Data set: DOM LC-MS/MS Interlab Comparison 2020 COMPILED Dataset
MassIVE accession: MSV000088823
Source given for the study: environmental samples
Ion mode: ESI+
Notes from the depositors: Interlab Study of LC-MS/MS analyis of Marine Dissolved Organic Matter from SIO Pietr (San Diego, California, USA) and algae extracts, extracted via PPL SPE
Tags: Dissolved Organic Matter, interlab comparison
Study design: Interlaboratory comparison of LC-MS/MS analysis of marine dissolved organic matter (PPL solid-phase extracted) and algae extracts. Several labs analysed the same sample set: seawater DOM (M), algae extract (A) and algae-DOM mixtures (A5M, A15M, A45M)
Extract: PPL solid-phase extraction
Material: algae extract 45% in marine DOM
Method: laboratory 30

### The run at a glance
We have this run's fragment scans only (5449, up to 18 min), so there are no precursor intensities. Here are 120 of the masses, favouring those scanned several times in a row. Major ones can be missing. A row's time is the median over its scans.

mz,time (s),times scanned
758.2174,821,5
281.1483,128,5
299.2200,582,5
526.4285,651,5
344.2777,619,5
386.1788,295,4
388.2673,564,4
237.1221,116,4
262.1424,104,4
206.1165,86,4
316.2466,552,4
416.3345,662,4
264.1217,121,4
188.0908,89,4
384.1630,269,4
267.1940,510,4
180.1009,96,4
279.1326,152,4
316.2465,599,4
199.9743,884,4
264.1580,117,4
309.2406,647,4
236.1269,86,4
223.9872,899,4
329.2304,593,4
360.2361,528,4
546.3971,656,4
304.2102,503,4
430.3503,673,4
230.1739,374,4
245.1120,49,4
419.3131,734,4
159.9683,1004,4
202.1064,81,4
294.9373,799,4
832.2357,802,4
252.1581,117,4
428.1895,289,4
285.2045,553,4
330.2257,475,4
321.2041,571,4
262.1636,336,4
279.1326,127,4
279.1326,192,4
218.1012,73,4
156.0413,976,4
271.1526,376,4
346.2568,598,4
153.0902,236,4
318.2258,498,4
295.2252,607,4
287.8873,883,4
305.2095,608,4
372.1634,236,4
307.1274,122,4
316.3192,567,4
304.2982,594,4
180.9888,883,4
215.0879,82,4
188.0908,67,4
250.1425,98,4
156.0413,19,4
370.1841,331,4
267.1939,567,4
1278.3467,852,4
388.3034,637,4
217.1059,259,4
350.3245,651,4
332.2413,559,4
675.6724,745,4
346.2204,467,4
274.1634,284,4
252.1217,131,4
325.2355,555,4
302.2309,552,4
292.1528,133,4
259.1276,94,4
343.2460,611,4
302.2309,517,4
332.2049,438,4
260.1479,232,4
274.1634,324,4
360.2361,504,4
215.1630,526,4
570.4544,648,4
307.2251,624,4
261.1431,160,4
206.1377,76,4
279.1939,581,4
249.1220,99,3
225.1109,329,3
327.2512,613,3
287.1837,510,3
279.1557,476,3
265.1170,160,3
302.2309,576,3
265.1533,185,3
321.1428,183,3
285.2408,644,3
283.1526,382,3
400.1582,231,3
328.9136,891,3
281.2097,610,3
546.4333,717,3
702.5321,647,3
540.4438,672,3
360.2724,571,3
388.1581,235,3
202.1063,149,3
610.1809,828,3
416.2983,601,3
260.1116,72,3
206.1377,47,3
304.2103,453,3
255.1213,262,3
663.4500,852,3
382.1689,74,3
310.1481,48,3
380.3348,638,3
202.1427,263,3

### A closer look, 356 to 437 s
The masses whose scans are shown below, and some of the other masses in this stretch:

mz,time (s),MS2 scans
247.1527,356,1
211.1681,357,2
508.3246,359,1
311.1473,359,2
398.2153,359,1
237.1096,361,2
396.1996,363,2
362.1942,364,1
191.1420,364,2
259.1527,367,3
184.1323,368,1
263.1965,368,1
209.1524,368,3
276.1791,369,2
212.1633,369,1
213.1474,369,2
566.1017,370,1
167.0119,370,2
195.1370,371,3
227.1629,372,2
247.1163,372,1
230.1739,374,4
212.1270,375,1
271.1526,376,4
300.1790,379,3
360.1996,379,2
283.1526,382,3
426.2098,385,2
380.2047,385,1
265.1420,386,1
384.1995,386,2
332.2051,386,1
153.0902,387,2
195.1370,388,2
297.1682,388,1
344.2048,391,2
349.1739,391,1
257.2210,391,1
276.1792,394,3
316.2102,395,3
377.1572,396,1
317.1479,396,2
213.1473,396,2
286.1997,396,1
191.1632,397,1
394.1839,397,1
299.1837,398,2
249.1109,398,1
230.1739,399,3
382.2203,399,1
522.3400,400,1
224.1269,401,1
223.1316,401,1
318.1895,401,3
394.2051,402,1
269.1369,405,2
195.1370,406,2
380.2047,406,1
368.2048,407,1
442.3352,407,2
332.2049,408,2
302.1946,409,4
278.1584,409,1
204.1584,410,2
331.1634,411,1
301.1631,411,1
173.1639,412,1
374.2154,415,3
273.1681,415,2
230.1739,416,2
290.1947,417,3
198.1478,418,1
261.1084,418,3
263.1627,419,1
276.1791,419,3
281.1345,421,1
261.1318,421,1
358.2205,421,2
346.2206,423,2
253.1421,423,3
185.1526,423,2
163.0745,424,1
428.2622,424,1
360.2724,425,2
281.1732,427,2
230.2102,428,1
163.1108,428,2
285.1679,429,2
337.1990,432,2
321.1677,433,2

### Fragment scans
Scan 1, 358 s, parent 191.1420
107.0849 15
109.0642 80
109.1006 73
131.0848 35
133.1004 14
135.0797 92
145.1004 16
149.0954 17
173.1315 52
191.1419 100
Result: Composition C13H19O+; not identified further. Confidence 1.00.
Peak formulas, by exact mass: 107.0849 = C8H11+ (loss of C5H8O); 109.0642 = C7H9O+ (loss of C6H10); 109.1006 = C8H13+ (loss of C5H6O); 131.0848 = C10H11+ (loss of C3H8O); 133.1004 = C10H13+ (loss of C3H6O); 135.0797 = C9H11O+ (loss of C4H8); 145.1004 = C11H13+ (loss of C2H6O); 149.0954 = C10H13O+ (loss of C3H6); 173.1315 = C13H17+ (loss of H2O); 191.1419 = precursor

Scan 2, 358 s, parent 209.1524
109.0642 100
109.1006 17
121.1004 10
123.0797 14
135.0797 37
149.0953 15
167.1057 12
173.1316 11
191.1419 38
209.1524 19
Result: Composition C13H21O2+; not identified further. Confidence 1.00.
Peak formulas, by exact mass: 109.0642 = C7H9O+; 109.1006 = C8H13+; 123.0797 = C8H11O+ (loss of C5H10O); 135.0797 = C9H11O+ (loss of C4H10O); 149.0953 = C10H13O+ (loss of C3H8O); 167.1057 = C10H15O2+ (loss of C3H6); 173.1316 = C13H17+ (loss of 2 H2O); 191.1419 = C13H19O+ (loss of H2O); 209.1524 = precursor

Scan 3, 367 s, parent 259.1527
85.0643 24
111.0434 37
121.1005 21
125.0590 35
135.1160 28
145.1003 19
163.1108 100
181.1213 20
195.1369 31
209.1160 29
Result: C13H23O5+; most likely C13H22O5 as [M+H]+. No structure assigned. Confidence 0.96.
Peak formulas, by exact mass: 85.0643 = C5H9O+; 111.0434 = C6H7O2+; 125.0590 = C7H9O2+; 135.1160 = C10H15+; 145.1003 = C11H13+; 163.1108 = C11H15O+; 181.1213 = C11H17O2+ (loss of C2H6O3); 195.1369 = C12H19O2+ (loss of CH2O2 + H2O); 209.1160 = C12H17O3+

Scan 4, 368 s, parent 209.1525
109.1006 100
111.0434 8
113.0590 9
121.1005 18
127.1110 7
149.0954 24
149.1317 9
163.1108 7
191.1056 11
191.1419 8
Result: Composition C13H21O2+; not identified further. Confidence 1.00.
Peak formulas, by exact mass: 109.1006 = C8H13+; 111.0434 = C6H7O2+ (loss of C7H14); 113.0590 = C6H9O2+ (loss of C7H12); 127.1110 = C8H15O+ (loss of C5H6O); 149.0954 = C10H13O+ (loss of C3H8O); 149.1317 = C11H17+ (loss of C2H4O2); 163.1108 = C11H15O+ (loss of C2H6O); 191.1419 = C13H19O+ (loss of H2O)

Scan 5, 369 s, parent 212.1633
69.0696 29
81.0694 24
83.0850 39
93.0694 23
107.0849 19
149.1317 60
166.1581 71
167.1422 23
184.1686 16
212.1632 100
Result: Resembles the [M+H-H2O]+ spectrum of Dodecanedioic acid (O=C(O)CCCCCCCCCCC(=O)O, m/z 213.1485); the precursor differs by +HN -O. That gives C12H22NO2+. Treat the relationship as a lead only.
Peak formulas, by exact mass: 69.0696 = C5H9+; 81.0694 = C6H9+; 83.0850 = C6H11+; 93.0694 = C7H9+; 107.0849 = C8H11+; 149.1317 = C11H17+ (loss of CH5NO2); 166.1581 = C11H20N+ (loss of CH2O2); 167.1422 = C11H19O+ (loss of CH3NO); 212.1632 = precursor

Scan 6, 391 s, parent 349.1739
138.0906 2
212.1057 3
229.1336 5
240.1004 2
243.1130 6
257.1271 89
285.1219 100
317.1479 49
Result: C18H25N2O5+; most likely C18H24N2O5 as [M+H]+. No structure assigned. Confidence 0.90.
Peak formulas, by exact mass: 257.1271 = C15H17N2O2+ (loss of C3H8O3); 285.1219 = C16H17N2O3+; 317.1479 = C17H21N2O4+ (loss of CH4O)

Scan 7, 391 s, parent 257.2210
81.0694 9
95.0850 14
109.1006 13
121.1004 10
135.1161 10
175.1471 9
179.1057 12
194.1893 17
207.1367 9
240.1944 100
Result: C14H29N2O2+; most likely C14H28N2O2 as [M+H]+. No structure assigned. Confidence 0.73.
Possible structures (probability): tetradecanediamide, NC(=O)CCCCCCCCCCCCC(N)=O as [M+H]+ 0.44; 13-cyanotridecanoic acid, N#CCCCCCCCCCCCCC(=O)O as [M+NH4]+ 0.07; not listed 0.49
Peak formulas, by exact mass: 81.0694 = C6H9+; 95.0850 = C7H11+; 109.1006 = C8H13+; 135.1161 = C10H15+; 175.1471 = C13H19+; 194.1893 = C13H24N+ (loss of CH5NO2); 240.1944 = C14H26NO2+ (loss of NH3)

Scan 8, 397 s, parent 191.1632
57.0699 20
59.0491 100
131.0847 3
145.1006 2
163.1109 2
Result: C10H23O3+; most likely C10H22O3 as [M+H]+. No structure assigned. Confidence 0.93.
Possible structures for C10H22O3 [M+H]+ (probability): 1-(1-butoxypropan-2-yloxy)propan-2-ol, CCCCOCC(C)OCC(C)O 0.21; 3-(3-butoxypropoxy)propan-1-ol, CCCCOCCCOCCCO (in silico) 0.05; 2-(2-butoxypropoxy)propan-1-ol, CCCCOC(C)COC(C)CO 0.04; not listed 0.70
Peak formulas, by exact mass: 57.0699 = C4H9+; 59.0491 = C3H7O+

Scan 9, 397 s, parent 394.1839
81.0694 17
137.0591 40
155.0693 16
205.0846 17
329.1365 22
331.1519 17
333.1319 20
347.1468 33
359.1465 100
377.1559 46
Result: C20H28NO7+; most likely C20H24O7 as [M+NH4]+. No structure assigned. Confidence 0.98.
Peak formulas, by exact mass: 81.0694 = C6H9+; 137.0591 = C8H9O2+; 155.0693 = C8H11O3+; 205.0846 = C12H13O3+; 329.1365 = C19H21O5+; 331.1519 = C19H23O5+ (loss of CH5NO2); 333.1319 = C18H21O6+ (loss of C2H7NO); 347.1468 = C19H23O6+ (loss of CH5NO); 359.1465 = C20H23O6+ (loss of H2O + NH3)

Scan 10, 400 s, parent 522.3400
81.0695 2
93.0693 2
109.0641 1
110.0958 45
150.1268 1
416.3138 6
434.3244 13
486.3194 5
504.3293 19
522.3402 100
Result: Composition C29H48NO7+; not identified further. Confidence 0.99.
Peak formulas, by exact mass: 93.0693 = C7H9+; 110.0958 = C7H12N+; 416.3138 = C26H42NO3+; 434.3244 = C26H44NO4+ (loss of C3H4O3); 486.3194 = C29H44NO5+ (loss of 2 H2O); 504.3293 = C29H46NO6+ (loss of H2O); 522.3402 = precursor

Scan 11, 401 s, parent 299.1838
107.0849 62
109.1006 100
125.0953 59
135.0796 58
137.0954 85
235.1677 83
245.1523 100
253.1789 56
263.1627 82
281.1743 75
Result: Composition C16H27O5+; not identified further. Confidence 0.99.
Peak formulas, by exact mass: 107.0849 = C8H11+; 109.1006 = C8H13+; 125.0953 = C8H13O+; 135.0796 = C9H11O+; 137.0954 = C9H13O+; 235.1677 = C15H23O2+ (loss of CH2O2 + H2O); 245.1523 = C16H21O2+ (loss of 3 H2O); 253.1789 = C15H25O3+ (loss of CH2O2); 263.1627 = C16H23O3+ (loss of 2 H2O)

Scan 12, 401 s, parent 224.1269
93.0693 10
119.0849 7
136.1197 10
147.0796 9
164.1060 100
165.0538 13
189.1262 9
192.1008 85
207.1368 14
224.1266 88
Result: Composition C12H18NO3+; not identified further. Confidence 1.00.
Peak formulas, by exact mass: 93.0693 = C7H9+; 119.0849 = C9H11+; 147.0796 = C10H11O+ (loss of C2H7NO2); 164.1060 = C10H14NO+ (loss of C2H4O2); 165.0538 = C9H9O3+ (loss of C3H9N); 192.1008 = C11H14NO2+ (loss of CH4O); 224.1266 = precursor

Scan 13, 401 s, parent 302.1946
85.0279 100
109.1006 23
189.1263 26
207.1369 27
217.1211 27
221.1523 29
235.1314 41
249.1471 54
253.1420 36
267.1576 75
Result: Lipid: CAR 8:1;O (C15H27NO5, [M+H]+).
Peak formulas, by exact mass: 85.0279 = C4H5O2+; 109.1006 = C8H13+; 189.1263 = C13H17O+; 207.1369 = C13H19O2+; 217.1211 = C14H17O2+; 221.1523 = C14H21O2+; 235.1314 = C14H19O3+; 249.1471 = C15H21O3+ (loss of 2 H2O + NH3); 253.1420 = C14H21O4+; 267.1576 = C15H23O4+ (loss of H2O + NH3)

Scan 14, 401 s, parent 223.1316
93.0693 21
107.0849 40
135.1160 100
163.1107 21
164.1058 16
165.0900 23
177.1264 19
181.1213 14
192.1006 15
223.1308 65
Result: Composition C13H19O3+; not identified further. Confidence 0.99.
Peak formulas, by exact mass: 93.0693 = C7H9+; 107.0849 = C8H11+; 135.1160 = C10H15+ (loss of C3H4O3); 163.1107 = C11H15O+ (loss of C2H4O2); 165.0900 = C10H13O2+ (loss of C3H6O); 177.1264 = C12H17O+ (loss of CH2O2); 181.1213 = C11H17O2+ (loss of C2H2O); 223.1308 = precursor

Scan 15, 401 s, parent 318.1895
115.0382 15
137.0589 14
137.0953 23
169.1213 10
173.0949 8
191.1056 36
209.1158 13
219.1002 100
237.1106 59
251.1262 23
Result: C15H28NO6+; most likely C15H24O6 as [M+NH4]+. No structure assigned. Confidence 0.99.
Peak formulas, by exact mass: 115.0382 = C5H7O3+; 137.0589 = C8H9O2+; 137.0953 = C9H13O+; 169.1213 = C10H17O2+; 173.0949 = C12H13O+; 191.1056 = C12H15O2+; 209.1158 = C12H17O3+; 219.1002 = C13H15O3+; 237.1106 = C13H17O4+; 251.1262 = C14H19O4+

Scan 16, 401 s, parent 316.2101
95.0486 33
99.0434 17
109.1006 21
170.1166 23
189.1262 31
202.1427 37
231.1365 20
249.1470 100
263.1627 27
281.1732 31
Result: Composition C16H30NO5+; not identified further. Confidence 1.00.
Peak formulas, by exact mass: 95.0486 = C6H7O+; 99.0434 = C5H7O2+; 109.1006 = C8H13+; 170.1166 = C9H16NO2+; 189.1262 = C13H17O+; 202.1427 = C10H20NO3+; 231.1365 = C15H19O2+; 249.1470 = C15H21O3+; 263.1627 = C16H23O3+ (loss of 2 H2O + NH3); 281.1732 = C16H25O4+ (loss of H2O + NH3)

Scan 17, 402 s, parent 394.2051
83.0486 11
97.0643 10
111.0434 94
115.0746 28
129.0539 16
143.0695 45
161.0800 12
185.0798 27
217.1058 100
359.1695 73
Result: C17H32NO9+; most likely C17H28O9 as [M+NH4]+. No structure assigned. Confidence 0.99.
Peak formulas, by exact mass: 83.0486 = C5H7O+; 97.0643 = C6H9O+; 111.0434 = C6H7O2+; 115.0746 = C6H11O2+; 129.0539 = C6H9O3+; 143.0695 = C7H11O3+; 161.0800 = C7H13O4+; 185.0798 = C9H13O4+; 217.1058 = C10H17O5+

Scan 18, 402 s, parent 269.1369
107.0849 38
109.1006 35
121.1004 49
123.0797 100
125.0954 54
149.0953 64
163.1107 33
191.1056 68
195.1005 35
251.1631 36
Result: Composition C14H21O5+; not identified further. Confidence 0.99.
Peak formulas, by exact mass: 107.0849 = C8H11+; 109.1006 = C8H13+; 123.0797 = C8H11O+; 125.0954 = C8H13O+; 149.0953 = C10H13O+; 163.1107 = C11H15O+; 191.1056 = C12H15O2+ (loss of C2H6O3); 195.1005 = C11H15O3+ (loss of C3H6O2)

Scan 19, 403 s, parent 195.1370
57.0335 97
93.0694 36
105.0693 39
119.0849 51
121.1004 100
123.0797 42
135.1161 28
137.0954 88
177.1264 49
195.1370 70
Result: Composition C12H19O2+; not identified further. Confidence 1.00.
Peak formulas, by exact mass: 57.0335 = C3H5O+; 93.0694 = C7H9+; 105.0693 = C8H9+ (loss of C4H10O2); 119.0849 = C9H11+ (loss of C3H8O2); 123.0797 = C8H11O+ (loss of C4H8O); 135.1161 = C10H15+ (loss of C2H4O2); 137.0954 = C9H13O+ (loss of C3H6O); 177.1264 = C12H17O+ (loss of H2O); 195.1370 = precursor

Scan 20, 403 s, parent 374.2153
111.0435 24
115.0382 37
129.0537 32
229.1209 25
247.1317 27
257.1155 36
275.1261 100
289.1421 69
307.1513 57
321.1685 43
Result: C18H32NO7+; most likely C18H28O7 as [M+NH4]+. No structure assigned. Confidence 0.97.
Peak formulas, by exact mass: 111.0435 = C6H7O2+; 115.0382 = C5H7O3+; 129.0537 = C6H9O3+; 229.1209 = C15H17O2+; 247.1317 = C15H19O3+; 257.1155 = C16H17O3+; 275.1261 = C16H19O4+; 289.1421 = C17H21O4+; 307.1513 = C17H23O5+; 321.1685 = C18H25O5+ (loss of 2 H2O + NH3)

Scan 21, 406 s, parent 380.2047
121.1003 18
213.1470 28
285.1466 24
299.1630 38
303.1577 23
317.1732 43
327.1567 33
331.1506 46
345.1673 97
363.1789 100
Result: C20H30NO6+; most likely C20H26O6 as [M+NH4]+. No structure assigned. Confidence 0.96.
Peak formulas, by exact mass: 213.1470 = C12H21O3+; 285.1466 = C18H21O3+; 299.1630 = C19H23O3+; 303.1577 = C18H23O4+ (loss of C2H7NO2); 317.1732 = C19H25O4+ (loss of CH5NO2); 327.1567 = C20H23O4+ (loss of 2 H2O + NH3); 345.1673 = C20H25O5+ (loss of H2O + NH3); 363.1789 = C20H27O6+ (loss of NH3)

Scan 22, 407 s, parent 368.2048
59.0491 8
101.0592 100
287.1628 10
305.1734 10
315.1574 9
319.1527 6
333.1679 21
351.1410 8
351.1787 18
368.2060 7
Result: C19H30NO6+; most likely C19H26O6 as [M+NH4]+. No structure assigned. Confidence 0.91.
Peak formulas, by exact mass: 59.0491 = C3H7O+; 101.0592 = C5H9O2+; 287.1628 = C18H23O3+; 305.1734 = C18H25O4+ (loss of CH5NO2); 315.1574 = C19H23O4+ (loss of 2 H2O + NH3); 319.1527 = C18H23O5+; 333.1679 = C19H25O5+ (loss of H2O + NH3); 351.1787 = C19H27O6+ (loss of NH3); 368.2060 = precursor

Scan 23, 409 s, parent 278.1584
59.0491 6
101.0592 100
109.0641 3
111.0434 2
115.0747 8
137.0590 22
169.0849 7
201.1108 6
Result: Composition C12H24NO6+; not identified further. Confidence 0.99.
Peak formulas, by exact mass: 59.0491 = C3H7O+; 101.0592 = C5H9O2+; 115.0747 = C6H11O2+; 137.0590 = C8H9O2+; 169.0849 = C9H13O3+; 201.1108 = C10H17O4+ (loss of C2H7NO2)

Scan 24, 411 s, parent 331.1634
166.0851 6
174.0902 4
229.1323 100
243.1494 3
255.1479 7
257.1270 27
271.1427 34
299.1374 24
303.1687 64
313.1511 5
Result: C18H23N2O4+; most likely C18H22N2O4 as [M+H]+. No structure assigned. Confidence 0.87.
Peak formulas, by exact mass: 166.0851 = C9H12NO2+; 229.1323 = C14H17N2O+; 255.1479 = C16H19N2O+ (loss of C2H4O3); 257.1270 = C15H17N2O2+ (loss of C3H6O2); 271.1427 = C16H19N2O2+ (loss of C2H4O2); 299.1374 = C17H19N2O3+ (loss of CH4O); 303.1687 = C17H23N2O3+ (loss of CO)

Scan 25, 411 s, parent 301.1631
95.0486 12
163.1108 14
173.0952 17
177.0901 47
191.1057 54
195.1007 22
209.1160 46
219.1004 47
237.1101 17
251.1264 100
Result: C15H25O6+; most likely C15H24O6 as [M+H]+. No structure assigned. Confidence 0.98.
Peak formulas, by exact mass: 95.0486 = C6H7O+; 163.1108 = C11H15O+; 173.0952 = C12H13O+; 191.1057 = C12H15O2+; 195.1007 = C11H15O3+; 209.1160 = C12H17O3+ (loss of C3H8O3); 219.1004 = C13H15O3+; 237.1101 = C13H17O4+; 251.1264 = C14H19O4+

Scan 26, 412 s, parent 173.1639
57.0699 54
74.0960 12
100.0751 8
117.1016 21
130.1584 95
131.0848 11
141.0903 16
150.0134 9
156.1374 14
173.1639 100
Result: C9H21N2O+; most likely C9H20N2O as [M+H]+. No structure assigned. Confidence 0.97.
Possible structures for C9H20N2O [M+H]+ (probability): 1,1-dibutylurea, CCCCN(CCCC)C(N)=O 0.26; not listed 0.74
Peak formulas, by exact mass: 57.0699 = C4H9+; 74.0960 = C4H12N+ (loss of C5H9NO); 100.0751 = C5H10NO+ (loss of C4H11N); 117.1016 = C5H13N2O+ (loss of C4H8); 130.1584 = C8H20N+ (loss of HNCO); 156.1374 = C9H18NO+ (loss of NH3); 173.1639 = precursor

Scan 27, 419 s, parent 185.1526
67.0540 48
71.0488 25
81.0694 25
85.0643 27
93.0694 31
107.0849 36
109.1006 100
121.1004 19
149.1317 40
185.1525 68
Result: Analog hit: 3-hydroxy-4-decenoic acid | CCCCCC=CC(O)CC(=O)O | [M+H-H2O]+ | delta +16.0313 | +CH4. That gives C11H21O2+. Treat the relationship as a lead only.
Peak formulas, by exact mass: 67.0540 = C5H7+; 71.0488 = C4H7O+; 81.0694 = C6H9+; 85.0643 = C5H9O+; 93.0694 = C7H9+; 107.0849 = C8H11+; 109.1006 = C8H13+ (loss of C3H8O2); 149.1317 = C11H17+ (loss of 2 H2O); 185.1525 = precursor

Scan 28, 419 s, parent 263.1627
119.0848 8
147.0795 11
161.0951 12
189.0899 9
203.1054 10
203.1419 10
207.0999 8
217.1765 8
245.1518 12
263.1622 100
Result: Composition C16H23O3+; not identified further. Confidence 1.00.
Peak formulas, by exact mass: 119.0848 = C9H11+; 147.0795 = C10H11O+; 161.0951 = C11H13O+; 189.0899 = C12H13O2+ (loss of C4H10O); 203.1054 = C13H15O2+ (loss of C3H8O); 203.1419 = C14H19O+ (loss of C2H4O2); 207.0999 = C12H15O3+ (loss of C4H8); 245.1518 = C16H21O2+ (loss of H2O); 263.1622 = precursor

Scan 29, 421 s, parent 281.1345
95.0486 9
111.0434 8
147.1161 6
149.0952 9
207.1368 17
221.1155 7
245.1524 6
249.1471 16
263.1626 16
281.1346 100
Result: Composition C13H22NaO5+; not identified further. Another ion of the same compound would help confirm this. Confidence 0.98.
Peak formulas, by exact mass: 95.0486 = C6H7O+; 111.0434 = C6H7O2+; 147.1161 = C11H15+; 149.0952 = C10H13O+; 207.1368 = C13H19O2+; 221.1155 = C13H17O3+; 281.1346 = precursor

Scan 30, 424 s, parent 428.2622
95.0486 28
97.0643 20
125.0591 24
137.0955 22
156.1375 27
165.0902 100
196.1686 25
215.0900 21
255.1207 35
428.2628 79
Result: Best ion formula, uncertain: C22H38NO7+. Confidence 0.76.
Peak formulas, by exact mass: 95.0486 = C6H7O+; 97.0643 = C6H9O+; 125.0591 = C7H9O2+; 137.0955 = C9H13O+; 156.1375 = C9H18NO+; 165.0902 = C10H13O2+; 196.1686 = C12H22NO+; 215.0900 = C10H15O5+; 255.1207 = C13H19O5+; 428.2628 = precursor

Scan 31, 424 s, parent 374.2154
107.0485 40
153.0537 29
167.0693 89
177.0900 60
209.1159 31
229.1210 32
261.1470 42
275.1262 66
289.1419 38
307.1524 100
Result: C18H32NO7+; most likely C18H28O7 as [M+NH4]+. No structure assigned. Confidence 0.98.
Peak formulas, by exact mass: 107.0485 = C7H7O+; 153.0537 = C8H9O3+; 167.0693 = C9H11O3+; 177.0900 = C11H13O2+; 209.1159 = C12H17O3+; 229.1210 = C15H17O2+; 261.1470 = C16H21O3+; 275.1262 = C16H19O4+; 289.1419 = C17H21O4+; 307.1524 = C17H23O5+

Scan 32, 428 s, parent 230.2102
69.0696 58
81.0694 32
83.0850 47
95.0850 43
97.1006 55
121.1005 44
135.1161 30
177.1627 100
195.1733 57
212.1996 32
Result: Composition C13H28NO2+; not identified further. Confidence 0.99.
Peak formulas, by exact mass: 69.0696 = C5H9+; 81.0694 = C6H9+; 83.0850 = C6H11+; 95.0850 = C7H11+; 97.1006 = C7H13+; 135.1161 = C10H15+; 177.1627 = C13H21+ (loss of 2 H2O + NH3); 195.1733 = C13H23O+ (loss of H2O + NH3); 212.1996 = C13H26NO+ (loss of H2O)

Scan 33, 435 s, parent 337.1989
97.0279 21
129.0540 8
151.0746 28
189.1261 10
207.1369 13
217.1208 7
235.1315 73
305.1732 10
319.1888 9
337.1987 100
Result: Composition C19H29O5+; not identified further. Confidence 1.00.
Peak formulas, by exact mass: 97.0279 = C5H5O2+; 129.0540 = C6H9O3+; 151.0746 = C9H11O2+; 189.1261 = C13H17O+; 207.1369 = C13H19O2+; 217.1208 = C14H17O2+; 235.1315 = C14H19O3+; 305.1732 = C18H25O4+ (loss of CH4O); 319.1888 = C19H27O4+ (loss of H2O); 337.1987 = precursor

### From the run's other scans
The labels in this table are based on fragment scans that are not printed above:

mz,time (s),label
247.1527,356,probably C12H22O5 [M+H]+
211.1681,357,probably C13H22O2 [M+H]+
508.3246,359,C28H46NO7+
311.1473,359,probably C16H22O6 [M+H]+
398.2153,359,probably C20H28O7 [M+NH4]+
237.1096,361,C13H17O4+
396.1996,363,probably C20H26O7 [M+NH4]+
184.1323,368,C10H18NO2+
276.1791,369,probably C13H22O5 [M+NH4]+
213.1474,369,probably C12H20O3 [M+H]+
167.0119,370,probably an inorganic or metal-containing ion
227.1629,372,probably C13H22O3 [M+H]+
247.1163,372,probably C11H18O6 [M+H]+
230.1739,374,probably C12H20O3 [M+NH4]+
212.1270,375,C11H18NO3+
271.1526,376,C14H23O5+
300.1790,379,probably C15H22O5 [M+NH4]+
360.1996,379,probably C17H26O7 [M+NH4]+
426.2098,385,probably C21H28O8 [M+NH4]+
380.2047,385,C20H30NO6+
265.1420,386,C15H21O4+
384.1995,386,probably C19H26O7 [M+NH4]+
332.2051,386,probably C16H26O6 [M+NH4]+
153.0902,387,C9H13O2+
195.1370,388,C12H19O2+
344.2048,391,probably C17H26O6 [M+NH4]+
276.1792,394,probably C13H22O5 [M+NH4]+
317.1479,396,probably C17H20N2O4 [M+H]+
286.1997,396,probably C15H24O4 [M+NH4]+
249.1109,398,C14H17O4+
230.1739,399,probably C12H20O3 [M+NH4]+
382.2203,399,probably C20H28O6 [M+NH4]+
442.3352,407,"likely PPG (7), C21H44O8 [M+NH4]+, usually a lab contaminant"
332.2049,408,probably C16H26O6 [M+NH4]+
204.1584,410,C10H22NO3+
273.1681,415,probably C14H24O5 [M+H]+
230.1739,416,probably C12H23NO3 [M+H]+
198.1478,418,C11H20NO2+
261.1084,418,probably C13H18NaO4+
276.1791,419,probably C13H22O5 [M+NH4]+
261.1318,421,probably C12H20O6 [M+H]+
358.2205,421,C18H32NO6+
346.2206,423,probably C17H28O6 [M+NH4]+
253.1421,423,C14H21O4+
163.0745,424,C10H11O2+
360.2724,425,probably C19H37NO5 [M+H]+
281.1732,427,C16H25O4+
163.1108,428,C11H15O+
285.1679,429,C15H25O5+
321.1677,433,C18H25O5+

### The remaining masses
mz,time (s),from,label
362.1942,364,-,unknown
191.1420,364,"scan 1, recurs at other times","C13H19O+ (perhaps background, or a peak's tail)"
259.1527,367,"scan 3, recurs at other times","probably C13H22O5 [M+H]+ (perhaps background, or a peak's tail)"
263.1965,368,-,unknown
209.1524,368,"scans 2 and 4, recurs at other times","C13H21O2+ (perhaps background, or a peak's tail)"
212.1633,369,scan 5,C12H22NO2+
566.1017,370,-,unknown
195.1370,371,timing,probably [M+H-H2O]+ of the molecule that gives 213.1474 (C12H20O3)
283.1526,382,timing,probably [M+H]+ of the molecule that gives 300.1790 (C15H22O5)
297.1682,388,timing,probably [M+H-H2O]+ of the molecule that gives 332.2051 (C16H26O6)
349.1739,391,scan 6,probably C18H24N2O5 [M+H]+
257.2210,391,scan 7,probably C14H28N2O2 [M+H]+
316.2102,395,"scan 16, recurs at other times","C16H30NO5+ (perhaps background, or a peak's tail)"
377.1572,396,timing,probably [M+H]+ of the molecule that gives 394.1839 (C20H24O7)
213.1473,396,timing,probably [M+H]+ of the molecule that gives 230.1739 (C12H20O3)
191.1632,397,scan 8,probably C10H22O3 [M+H]+
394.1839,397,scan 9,probably C20H24O7 [M+NH4]+
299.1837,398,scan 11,C16H27O5+
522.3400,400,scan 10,C29H48NO7+
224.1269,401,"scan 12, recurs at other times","C12H18NO3+ (perhaps background, or a peak's tail)"
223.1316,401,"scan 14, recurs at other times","C13H19O3+ (perhaps background, or a peak's tail)"
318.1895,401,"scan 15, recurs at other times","probably C15H24O6 [M+NH4]+ (perhaps background, or a peak's tail)"
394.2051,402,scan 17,probably C17H28O9 [M+NH4]+
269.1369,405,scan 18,C14H21O5+
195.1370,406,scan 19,C12H19O2+
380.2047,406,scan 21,probably C20H26O6 [M+NH4]+
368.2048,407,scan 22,probably C19H26O6 [M+NH4]+
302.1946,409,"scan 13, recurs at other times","CAR 8:1;O, C15H27NO5 [M+H]+ (perhaps background, or a peak's tail)"
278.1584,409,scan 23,C12H24NO6+
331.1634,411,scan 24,probably C18H22N2O4 [M+H]+
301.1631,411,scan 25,probably C15H24O6 [M+H]+
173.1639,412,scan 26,probably C9H20N2O [M+H]+
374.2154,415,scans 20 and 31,probably C18H28O7 [M+NH4]+
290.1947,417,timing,probably [M+NH4]+ of the molecule that gives 273.1681 (C14H24O5)
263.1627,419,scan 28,C16H23O3+
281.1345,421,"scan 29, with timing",probably [M+Na]+ of the molecule that gives 276.1791 (C13H22O5)
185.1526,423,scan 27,C11H21O2+
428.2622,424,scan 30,tentatively C22H38NO7+
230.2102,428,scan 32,C13H28NO2+
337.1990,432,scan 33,C19H29O5+

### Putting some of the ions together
- At 369 s, 2 masses probably come from one molecule, C12H20O3: 213.1474 [M+H]+ and 195.1370 [M+H-H2O]+.
- At 379 s, 2 masses probably come from one molecule, C15H22O5: 300.1790 [M+NH4]+ and 283.1526 [M+H]+.
- At 386 s, 2 masses probably come from one molecule, C16H26O6: 332.2051 [M+NH4]+ and 297.1682 [M+H-H2O]+.
- At 397 s, 2 masses probably come from one molecule, C20H24O7: 394.1839 [M+NH4]+ and 377.1572 [M+H]+.
- At 399 s, 2 masses probably come from one molecule, C12H20O3: 230.1739 [M+NH4]+ and 213.1473 [M+H]+.
- At 415 s, 2 masses probably come from one molecule, C14H24O5: 273.1681 [M+H]+ and 290.1947 [M+NH4]+.
- At 419 s, 2 masses probably come from one molecule, C13H22O5: 276.1791 [M+NH4]+ and 281.1345 [M+Na]+.